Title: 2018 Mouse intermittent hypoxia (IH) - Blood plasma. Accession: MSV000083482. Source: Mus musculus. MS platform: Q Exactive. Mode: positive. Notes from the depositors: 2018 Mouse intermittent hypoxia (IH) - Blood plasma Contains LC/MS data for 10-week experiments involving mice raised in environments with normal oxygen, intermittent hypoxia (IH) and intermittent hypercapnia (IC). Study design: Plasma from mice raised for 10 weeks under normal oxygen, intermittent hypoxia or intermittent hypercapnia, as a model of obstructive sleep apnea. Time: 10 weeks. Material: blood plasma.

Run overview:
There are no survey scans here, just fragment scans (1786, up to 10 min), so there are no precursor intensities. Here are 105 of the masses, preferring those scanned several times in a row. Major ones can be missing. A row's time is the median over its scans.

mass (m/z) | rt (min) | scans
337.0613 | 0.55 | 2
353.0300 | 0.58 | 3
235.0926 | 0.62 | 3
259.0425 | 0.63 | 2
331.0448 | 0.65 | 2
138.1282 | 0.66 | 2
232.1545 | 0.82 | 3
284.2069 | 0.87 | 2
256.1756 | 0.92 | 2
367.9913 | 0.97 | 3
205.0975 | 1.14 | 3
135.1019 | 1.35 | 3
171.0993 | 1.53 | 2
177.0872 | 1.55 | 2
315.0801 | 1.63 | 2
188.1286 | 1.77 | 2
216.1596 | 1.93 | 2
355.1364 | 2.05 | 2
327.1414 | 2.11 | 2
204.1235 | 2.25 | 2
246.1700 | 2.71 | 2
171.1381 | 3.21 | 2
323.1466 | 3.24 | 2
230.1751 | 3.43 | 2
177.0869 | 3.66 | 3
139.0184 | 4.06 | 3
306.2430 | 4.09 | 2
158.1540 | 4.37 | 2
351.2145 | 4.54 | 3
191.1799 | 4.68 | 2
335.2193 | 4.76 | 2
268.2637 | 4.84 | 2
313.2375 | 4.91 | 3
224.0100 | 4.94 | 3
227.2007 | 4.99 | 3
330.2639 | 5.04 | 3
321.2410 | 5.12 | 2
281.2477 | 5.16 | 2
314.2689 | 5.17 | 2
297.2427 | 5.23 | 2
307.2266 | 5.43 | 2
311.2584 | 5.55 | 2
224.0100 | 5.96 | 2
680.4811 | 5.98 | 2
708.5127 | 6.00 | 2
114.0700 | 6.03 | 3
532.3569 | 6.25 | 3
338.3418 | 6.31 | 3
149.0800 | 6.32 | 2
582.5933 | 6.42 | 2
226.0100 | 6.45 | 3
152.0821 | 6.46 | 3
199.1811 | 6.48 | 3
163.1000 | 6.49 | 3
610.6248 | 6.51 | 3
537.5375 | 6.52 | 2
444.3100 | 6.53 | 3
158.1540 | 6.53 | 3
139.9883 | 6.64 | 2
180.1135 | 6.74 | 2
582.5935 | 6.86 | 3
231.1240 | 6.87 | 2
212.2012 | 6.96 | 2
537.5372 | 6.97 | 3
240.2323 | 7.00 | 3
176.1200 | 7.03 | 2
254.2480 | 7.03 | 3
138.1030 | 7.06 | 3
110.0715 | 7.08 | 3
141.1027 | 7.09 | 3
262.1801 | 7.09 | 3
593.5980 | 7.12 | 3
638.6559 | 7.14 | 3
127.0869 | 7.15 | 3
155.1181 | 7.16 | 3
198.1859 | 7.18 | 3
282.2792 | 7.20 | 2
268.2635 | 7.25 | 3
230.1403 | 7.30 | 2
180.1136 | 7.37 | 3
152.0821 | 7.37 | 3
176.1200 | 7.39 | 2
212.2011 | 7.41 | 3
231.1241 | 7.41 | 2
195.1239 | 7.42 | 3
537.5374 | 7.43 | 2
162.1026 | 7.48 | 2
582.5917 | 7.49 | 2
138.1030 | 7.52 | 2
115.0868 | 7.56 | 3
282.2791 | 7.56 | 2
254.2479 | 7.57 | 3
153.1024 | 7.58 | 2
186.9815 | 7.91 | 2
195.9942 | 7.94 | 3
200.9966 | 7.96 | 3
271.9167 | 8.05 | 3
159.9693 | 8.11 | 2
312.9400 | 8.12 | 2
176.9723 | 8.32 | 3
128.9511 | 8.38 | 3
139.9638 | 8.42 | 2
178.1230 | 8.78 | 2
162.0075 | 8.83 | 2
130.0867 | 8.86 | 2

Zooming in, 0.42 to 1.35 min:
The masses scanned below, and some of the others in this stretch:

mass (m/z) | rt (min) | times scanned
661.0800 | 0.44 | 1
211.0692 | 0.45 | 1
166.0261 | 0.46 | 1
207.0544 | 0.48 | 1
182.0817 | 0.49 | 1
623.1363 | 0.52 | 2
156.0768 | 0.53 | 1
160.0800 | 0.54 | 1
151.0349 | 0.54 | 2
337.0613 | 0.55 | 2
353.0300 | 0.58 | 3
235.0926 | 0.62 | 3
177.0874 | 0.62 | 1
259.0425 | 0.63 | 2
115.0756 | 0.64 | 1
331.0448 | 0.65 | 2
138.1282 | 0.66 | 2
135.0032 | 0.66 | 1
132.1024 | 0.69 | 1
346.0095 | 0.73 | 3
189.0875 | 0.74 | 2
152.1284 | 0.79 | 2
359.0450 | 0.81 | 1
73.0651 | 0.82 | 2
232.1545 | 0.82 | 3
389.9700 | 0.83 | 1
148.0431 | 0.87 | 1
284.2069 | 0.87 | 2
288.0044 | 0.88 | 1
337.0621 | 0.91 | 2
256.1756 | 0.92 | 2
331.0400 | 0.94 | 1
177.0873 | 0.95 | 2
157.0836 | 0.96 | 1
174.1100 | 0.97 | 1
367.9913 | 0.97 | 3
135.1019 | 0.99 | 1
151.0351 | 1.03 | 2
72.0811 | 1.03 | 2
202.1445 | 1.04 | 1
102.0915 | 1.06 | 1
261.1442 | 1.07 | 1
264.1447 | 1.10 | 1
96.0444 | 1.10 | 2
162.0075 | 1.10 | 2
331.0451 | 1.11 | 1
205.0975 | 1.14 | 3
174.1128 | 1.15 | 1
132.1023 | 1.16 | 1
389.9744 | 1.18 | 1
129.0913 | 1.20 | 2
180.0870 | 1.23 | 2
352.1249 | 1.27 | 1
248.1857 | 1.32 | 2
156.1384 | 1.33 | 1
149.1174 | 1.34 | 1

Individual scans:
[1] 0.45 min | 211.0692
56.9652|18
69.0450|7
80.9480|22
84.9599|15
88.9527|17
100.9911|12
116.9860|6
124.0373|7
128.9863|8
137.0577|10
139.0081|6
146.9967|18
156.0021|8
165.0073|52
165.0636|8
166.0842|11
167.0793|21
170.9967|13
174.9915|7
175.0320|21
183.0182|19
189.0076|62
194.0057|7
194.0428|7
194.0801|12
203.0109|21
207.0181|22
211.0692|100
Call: Tentative composition C7H12N2NaO4+. This ion alone may not settle the call. Some main peaks are unassigned, so the spectrum may be mixed.

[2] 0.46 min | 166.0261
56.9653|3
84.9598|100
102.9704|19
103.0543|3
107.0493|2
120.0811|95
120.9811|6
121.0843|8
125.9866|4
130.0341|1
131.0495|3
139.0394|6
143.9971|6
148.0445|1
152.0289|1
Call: Formula: undetermined. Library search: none.

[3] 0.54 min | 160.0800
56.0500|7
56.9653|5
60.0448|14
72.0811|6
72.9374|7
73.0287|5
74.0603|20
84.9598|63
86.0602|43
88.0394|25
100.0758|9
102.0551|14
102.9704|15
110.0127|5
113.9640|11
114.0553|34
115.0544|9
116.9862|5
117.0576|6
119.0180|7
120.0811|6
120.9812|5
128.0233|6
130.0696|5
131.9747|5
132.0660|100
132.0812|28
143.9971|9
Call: By mass alone: 100.0758 C5H10NO+, 86.0602 C4H8NO+, 74.0603 C3H8NO+, 72.0811 C4H10N+, 60.0448 C2H6NO+, 56.0500 C3H6N+. Formula: undetermined. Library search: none.

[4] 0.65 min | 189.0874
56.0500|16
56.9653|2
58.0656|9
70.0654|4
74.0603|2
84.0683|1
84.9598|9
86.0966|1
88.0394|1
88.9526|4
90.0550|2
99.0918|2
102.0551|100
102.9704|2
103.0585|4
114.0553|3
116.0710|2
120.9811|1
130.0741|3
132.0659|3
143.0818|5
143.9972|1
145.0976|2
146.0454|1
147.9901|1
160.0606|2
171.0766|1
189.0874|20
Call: Ion formula C7H13N2O4+; adduct and structure open. Possibly formed in the source. Confidence 1.00.
Peak formulas, by exact mass:
  m/z 56.0500 C3H6N+
  m/z 58.0656 C3H8N+
  m/z 102.0551 C4H8NO2+ loss of C3H5NO2
  m/z 143.0818 C6H11N2O2+ loss of CH2O2
  m/z 189.0874 C7H13N2O4+ (precursor)

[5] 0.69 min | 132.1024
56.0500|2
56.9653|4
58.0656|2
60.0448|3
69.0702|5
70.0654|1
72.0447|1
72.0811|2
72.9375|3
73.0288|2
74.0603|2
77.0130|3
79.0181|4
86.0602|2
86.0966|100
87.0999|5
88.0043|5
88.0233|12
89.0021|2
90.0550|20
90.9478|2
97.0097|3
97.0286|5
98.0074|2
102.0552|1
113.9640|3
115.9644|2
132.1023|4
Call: Likely formula C6H13NO2 ([M+H]+, ion C6H14NO2+). Confidence 0.95.
Possible structures for C6H13NO2 [M+H]+ (probability):
  Leucine, CC(C)CC(N)C(=O)O, p=0.48
  Isoleucine, CCC(C)C(N)C(=O)O, p=0.08
  Norleucine, CCCCC(N)C(=O)O, p=0.03
  something else, p=0.41
Peak formulas, by exact mass:
  m/z 69.0702 C5H9+ loss of CH5NO2
  m/z 86.0966 C5H12N+ loss of CH2O2
  m/z 90.0550 C3H8NO2+ loss of C3H6
  m/z 132.1023 C6H14NO2+ (precursor)

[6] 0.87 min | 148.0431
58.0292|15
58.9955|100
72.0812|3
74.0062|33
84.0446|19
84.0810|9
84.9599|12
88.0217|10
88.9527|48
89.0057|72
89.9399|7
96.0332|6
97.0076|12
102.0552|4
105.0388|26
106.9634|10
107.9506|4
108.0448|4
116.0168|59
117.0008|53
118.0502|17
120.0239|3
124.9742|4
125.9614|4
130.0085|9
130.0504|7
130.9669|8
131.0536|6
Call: Tentative composition C5H10NO2S+. This spectrum alone may not be enough to confirm it. Confidence 0.67.
Peak formulas, by exact mass:
  m/z 58.0292 C2H4NO+ loss of C3H6OS
  m/z 58.9955 C2H3S+ loss of C3H7NO2
  m/z 74.0062 C2H4NS+ loss of C3H6O2
  m/z 84.0446 C4H6NO+ loss of CH4OS
  m/z 84.0810 C5H10N+ loss of O2S
  m/z 88.0217 C3H6NS+ loss of C2H4O2
  m/z 89.0057 C3H5OS+ loss of C2H5NO
  m/z 116.0168 C4H6NOS+ loss of CH4O
  m/z 117.0008 C4H5O2S+ loss of CH5N

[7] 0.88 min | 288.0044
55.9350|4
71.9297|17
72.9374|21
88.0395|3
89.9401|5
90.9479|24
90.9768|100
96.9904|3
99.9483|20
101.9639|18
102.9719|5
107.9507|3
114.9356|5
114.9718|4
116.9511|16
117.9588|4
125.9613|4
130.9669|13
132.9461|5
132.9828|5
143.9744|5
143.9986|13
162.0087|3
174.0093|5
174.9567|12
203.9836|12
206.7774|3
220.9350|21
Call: Likely inorganic or metal-containing ion. Confidence 0.80.

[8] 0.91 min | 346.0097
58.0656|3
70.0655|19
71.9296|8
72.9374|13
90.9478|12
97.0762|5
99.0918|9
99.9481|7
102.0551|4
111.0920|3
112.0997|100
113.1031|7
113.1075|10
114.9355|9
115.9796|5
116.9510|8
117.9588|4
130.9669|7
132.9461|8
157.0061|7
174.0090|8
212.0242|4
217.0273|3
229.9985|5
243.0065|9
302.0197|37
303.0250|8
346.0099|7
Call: Reads as iron adduct ion (FeC10H14N2O8+). Confidence 0.67.

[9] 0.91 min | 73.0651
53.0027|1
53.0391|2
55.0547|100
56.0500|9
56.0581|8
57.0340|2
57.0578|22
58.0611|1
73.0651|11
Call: Ion formula C4H9O+; adduct and structure open. Possibly formed in the source. Confidence 0.99.
Peak formulas, by exact mass:
  m/z 55.0547 C4H7+ loss of H2O
  m/z 73.0651 C4H9O+ (precursor)

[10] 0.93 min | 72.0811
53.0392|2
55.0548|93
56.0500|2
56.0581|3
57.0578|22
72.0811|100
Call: Ion formula C4H10N+; adduct and structure open. Confidence 1.00.
Peak formulas, by exact mass:
  m/z 55.0548 C4H7+ loss of NH3
  m/z 72.0811 C4H10N+ (precursor)

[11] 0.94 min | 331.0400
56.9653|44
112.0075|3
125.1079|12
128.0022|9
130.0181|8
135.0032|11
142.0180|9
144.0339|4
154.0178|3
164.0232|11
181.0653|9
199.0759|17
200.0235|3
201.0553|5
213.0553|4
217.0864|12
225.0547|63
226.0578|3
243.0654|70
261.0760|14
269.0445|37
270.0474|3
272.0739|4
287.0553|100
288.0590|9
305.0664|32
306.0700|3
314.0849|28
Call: Reads as calcium adduct ion (CaC11H17NO6S+). Confidence 0.60.

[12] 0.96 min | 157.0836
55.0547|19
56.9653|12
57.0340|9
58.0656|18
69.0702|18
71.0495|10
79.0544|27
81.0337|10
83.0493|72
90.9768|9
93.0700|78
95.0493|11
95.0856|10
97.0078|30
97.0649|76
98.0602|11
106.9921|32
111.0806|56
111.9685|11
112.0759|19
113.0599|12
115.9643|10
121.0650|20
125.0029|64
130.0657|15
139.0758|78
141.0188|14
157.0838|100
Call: By mass alone: 113.0599 C6H9O2+, 112.0759 C6H10NO+, 98.0602 C5H8NO+, 83.0493 C5H7O+, 81.0337 C5H5O+. Formula: undetermined. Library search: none.

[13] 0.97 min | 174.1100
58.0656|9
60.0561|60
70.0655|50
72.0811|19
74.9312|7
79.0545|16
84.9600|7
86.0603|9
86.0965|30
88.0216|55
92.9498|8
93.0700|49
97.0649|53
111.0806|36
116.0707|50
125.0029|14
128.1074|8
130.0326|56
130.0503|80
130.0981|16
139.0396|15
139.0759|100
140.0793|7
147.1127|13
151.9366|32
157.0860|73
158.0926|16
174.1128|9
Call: Ion formula C8H16NO3+; adduct and structure open. Confidence 0.92.
Peak formulas, by exact mass:
  m/z 58.0656 C3H8N+
  m/z 70.0655 C4H8N+
  m/z 72.0811 C4H10N+
  m/z 79.0545 C6H7+
  m/z 86.0603 C4H8NO+ loss of C4H8O2
  m/z 86.0965 C5H12N+ loss of C3H4O3
  m/z 93.0700 C7H9+
  m/z 97.0649 C6H9O+ loss of C2H7NO2
  m/z 111.0806 C7H11O+ loss of CH5NO2
  m/z 116.0707 C5H10NO2+ loss of C3H6O
  m/z 128.1074 C7H14NO+ loss of CH2O2
  m/z 130.0503 C5H8NO3+ loss of C3H8
  m/z 139.0759 C8H11O2+ loss of H2O + NH3
  m/z 157.0860 C8H13O3+ loss of NH3
  m/z 174.1128 C8H16NO3+ (precursor)

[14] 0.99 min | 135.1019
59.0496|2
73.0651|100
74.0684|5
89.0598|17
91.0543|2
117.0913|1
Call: [M+H]+ of C6H14O3, probably 2-(2-Ethoxyethoxy)ethanol, CCOCCOCCO. Confidence 0.80. Likely class: Organooxygen compounds.
Possible structures for C6H14O3 [M+H]+ (probability):
  2-(2-Ethoxyethoxy)ethanol, CCOCCOCCO, p=0.80
  something else, p=0.20
Peak formulas, by exact mass:
  m/z 73.0651 C4H9O+ (*CCOCC)
  m/z 89.0598 C4H9O2+ loss of C2H6O

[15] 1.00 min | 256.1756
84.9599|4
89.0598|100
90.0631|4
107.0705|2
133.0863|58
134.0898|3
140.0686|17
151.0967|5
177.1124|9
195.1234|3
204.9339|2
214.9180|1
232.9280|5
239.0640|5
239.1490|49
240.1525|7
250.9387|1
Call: [M+NH4]+ of C10H22O6, probably pentaethylene glycol, OCCOCCOCCOCCOCCO. Confidence 0.90.
Possible structures for C10H22O6 [M+NH4]+ (probability):
  pentaethylene glycol, OCCOCCOCCOCCOCCO, p=0.90
  something else, p=0.10
Peak formulas, by exact mass:
  m/z 89.0598 C4H9O2+ (*CCOCCO)
  m/z 133.0863 C6H13O3+ (*CCOCCOCCO)
  m/z 151.0967 C6H15O4+ (*OCCOCCOCCO)
  m/z 177.1124 C8H17O4+ (*CCOCCOCCOCCO)
  m/z 239.1490 C10H23O6+ loss of NH3

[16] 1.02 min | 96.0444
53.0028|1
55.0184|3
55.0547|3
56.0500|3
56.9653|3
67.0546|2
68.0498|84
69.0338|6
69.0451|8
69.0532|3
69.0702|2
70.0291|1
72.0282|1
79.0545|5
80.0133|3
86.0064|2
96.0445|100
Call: Ion formula C5H6NO+; adduct and structure open. Confidence 0.99.
Peak formulas, by exact mass:
  m/z 68.0498 C4H6N+ loss of CO
  m/z 69.0338 C4H5O+ loss of HCN
  m/z 96.0445 C5H6NO+ (precursor)

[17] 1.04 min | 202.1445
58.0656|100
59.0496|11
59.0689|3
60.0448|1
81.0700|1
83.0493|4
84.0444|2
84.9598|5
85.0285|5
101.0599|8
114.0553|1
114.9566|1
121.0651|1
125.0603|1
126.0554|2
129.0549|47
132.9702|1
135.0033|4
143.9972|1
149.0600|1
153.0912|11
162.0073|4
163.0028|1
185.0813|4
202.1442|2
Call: Ion formula C10H20NO3+; adduct and structure open. Confidence 0.99.
Peak formulas, by exact mass:
  m/z 58.0656 C3H8N+
  m/z 59.0496 C3H7O+
  m/z 83.0493 C5H7O+
  m/z 85.0285 C4H5O2+
  m/z 101.0599 C5H9O2+
  m/z 129.0549 C6H9O3+ loss of C4H11N
  m/z 153.0912 C9H13O2+
  m/z 202.1442 C10H20NO3+ (precursor)

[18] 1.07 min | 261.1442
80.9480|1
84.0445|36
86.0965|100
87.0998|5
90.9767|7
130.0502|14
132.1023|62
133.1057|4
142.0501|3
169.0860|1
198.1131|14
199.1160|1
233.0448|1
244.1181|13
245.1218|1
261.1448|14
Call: Level 2: gamma-Glutamylleucine | C11H20N2O5 | [M+H]+ | CC(C)CC(NC(=O)CCC(N)C(=O)O)C(=O)O Stereochemistry is not determined.
Peak formulas, by exact mass:
  m/z 84.0445 C4H6NO+
  m/z 86.0965 C5H12N+
  m/z 130.0502 C5H8NO3+
  m/z 132.1023 C6H14NO2+
  m/z 142.0501 C6H8NO3+
  m/z 169.0860 C9H13O3+ loss of C2H8N2O2
  m/z 198.1131 C10H16NO3+ loss of CH5NO2
  m/z 244.1181 C11H18NO5+ loss of NH3
  m/z 261.1448 C11H21N2O5+ (precursor)

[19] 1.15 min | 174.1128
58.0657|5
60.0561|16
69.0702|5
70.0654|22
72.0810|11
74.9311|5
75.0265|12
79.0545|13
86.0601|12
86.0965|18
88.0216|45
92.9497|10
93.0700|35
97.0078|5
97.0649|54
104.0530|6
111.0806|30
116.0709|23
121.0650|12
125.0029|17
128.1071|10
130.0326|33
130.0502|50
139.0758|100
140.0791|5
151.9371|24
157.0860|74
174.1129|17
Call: Ion formula C8H16NO3+; adduct and structure open. Confidence 0.99.
Peak formulas, by exact mass:
  m/z 69.0702 C5H9+
  m/z 79.0545 C6H7+
  m/z 93.0700 C7H9+
  m/z 97.0649 C6H9O+ loss of C2H7NO2
  m/z 111.0806 C7H11O+ loss of CH5NO2
  m/z 121.0650 C8H9O+ loss of 2 H2O + NH3
  m/z 139.0758 C8H11O2+ loss of H2O + NH3
  m/z 157.0860 C8H13O3+ loss of NH3
  m/z 174.1129 C8H16NO3+ (precursor)

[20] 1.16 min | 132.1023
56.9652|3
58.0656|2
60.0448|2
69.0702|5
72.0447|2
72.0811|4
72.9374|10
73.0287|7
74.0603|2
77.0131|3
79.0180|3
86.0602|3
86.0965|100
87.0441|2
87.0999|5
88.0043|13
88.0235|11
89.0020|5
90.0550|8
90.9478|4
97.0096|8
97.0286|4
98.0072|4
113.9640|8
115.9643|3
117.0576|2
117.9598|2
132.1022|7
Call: Likely formula C6H13NO2 ([M+H]+, ion C6H14NO2+). Confidence 0.90.
Peak formulas, by exact mass:
  m/z 69.0702 C5H9+ loss of CH5NO2
  m/z 72.0811 C4H10N+ loss of C2H4O2
  m/z 73.0287 C3H5O2+ loss of C3H9N
  m/z 86.0965 C5H12N+ loss of CH2O2
  m/z 90.0550 C3H8NO2+ loss of C3H6
  m/z 132.1022 C6H14NO2+ (precursor)

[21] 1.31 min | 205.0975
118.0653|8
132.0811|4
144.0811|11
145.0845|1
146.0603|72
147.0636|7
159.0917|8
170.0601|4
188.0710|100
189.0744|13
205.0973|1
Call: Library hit: Tryptophan; C11H12N2O2; [M+H]+; NC(Cc1c[nH]c2ccccc12)C(=O)O. Ambiguous: O=C(O)CNCc1c[nH]c2ccccc12 fits too.
Peak formulas, by exact mass:
  m/z 118.0653 C8H8N+ loss of C3H5NO2
  m/z 132.0811 C9H10N+ loss of C2H3NO2
  m/z 144.0811 C10H10N+ loss of CH3NO2
  m/z 146.0603 C9H8NO+ loss of C2H5NO
  m/z 159.0917 C10H11N2+ loss of CH2O2
  m/z 170.0601 C11H8NO+ loss of H2O + NH3
  m/z 188.0710 C11H10NO2+ loss of NH3
  m/z 205.0973 C11H13N2O2+ (precursor)

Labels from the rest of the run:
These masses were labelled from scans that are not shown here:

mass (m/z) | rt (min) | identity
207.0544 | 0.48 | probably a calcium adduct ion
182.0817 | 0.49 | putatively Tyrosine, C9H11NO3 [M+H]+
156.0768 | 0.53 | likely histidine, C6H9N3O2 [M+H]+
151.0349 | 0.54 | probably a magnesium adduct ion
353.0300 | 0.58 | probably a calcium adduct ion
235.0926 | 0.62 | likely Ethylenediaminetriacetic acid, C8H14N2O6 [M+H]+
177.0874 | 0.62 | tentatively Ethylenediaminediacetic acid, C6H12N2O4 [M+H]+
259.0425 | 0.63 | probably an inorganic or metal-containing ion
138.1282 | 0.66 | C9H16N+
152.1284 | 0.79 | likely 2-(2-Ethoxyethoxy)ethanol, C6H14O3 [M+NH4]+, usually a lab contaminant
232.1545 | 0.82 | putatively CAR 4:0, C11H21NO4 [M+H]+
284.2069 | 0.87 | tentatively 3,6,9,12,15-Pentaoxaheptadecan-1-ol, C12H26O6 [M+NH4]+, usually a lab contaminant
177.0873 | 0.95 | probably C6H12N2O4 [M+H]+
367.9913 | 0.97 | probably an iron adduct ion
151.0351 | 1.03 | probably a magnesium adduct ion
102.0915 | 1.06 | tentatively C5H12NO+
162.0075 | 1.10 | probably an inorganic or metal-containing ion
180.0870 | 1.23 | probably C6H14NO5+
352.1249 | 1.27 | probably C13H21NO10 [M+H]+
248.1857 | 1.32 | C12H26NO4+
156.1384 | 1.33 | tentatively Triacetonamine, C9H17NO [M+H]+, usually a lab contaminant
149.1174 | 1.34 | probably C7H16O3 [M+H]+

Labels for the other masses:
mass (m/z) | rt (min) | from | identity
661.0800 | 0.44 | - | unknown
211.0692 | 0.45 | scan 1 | tentatively C7H12N2NaO4+ (the spectrum may be mixed)
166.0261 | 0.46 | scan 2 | unknown
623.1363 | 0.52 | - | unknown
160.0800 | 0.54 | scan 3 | unknown
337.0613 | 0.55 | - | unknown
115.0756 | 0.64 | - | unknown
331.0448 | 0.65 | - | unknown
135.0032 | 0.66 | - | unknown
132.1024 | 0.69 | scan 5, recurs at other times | probably C6H13NO2 [M+H]+ (perhaps background, or a peak's tail)
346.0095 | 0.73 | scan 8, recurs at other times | probably an iron adduct ion (perhaps background, or a peak's tail)
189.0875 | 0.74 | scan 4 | C7H13N2O4+
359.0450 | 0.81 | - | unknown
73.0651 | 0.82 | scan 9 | C4H9O+
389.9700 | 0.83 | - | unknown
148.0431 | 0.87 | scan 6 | tentatively C5H10NO2S+
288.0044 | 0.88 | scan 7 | probably an inorganic or metal-containing ion
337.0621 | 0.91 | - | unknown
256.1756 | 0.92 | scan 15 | likely pentaethylene glycol, C10H22O6 [M+NH4]+, usually a lab contaminant
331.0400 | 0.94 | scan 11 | probably a calcium adduct ion
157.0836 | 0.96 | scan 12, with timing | probably [M+Na]+ of the molecule that gives 135.1019 (likely 2-(2-Ethoxyethoxy)ethanol), usually a lab contaminant
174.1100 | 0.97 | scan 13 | C8H16NO3+
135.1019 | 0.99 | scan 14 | likely 2-(2-Ethoxyethoxy)ethanol, C6H14O3 [M+H]+, usually a lab contaminant
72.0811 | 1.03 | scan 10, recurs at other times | C4H10N+ (perhaps background, or a peak's tail)
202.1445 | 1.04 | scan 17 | C10H20NO3+
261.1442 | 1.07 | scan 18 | putatively gamma-Glutamylleucine or an isomer, C11H20N2O5 [M+H]+
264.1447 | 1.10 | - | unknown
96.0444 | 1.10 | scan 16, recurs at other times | C5H6NO+ (perhaps background, or a peak's tail)
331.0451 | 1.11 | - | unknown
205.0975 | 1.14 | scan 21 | putatively Tryptophan or an isomer, C11H12N2O2 [M+H]+
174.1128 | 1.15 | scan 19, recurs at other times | C8H16NO3+ (perhaps background, or a peak's tail)
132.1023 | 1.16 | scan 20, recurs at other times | probably C6H13NO2 [M+H]+ (perhaps background, or a peak's tail)
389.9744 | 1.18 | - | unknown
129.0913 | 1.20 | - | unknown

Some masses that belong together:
- At 0.99 min, 2 masses probably come from one molecule, likely 2-(2-Ethoxyethoxy)ethanol (C6H14O3), usually a lab contaminant: 135.1019 [M+H]+ and 157.0836 [M+Na]+.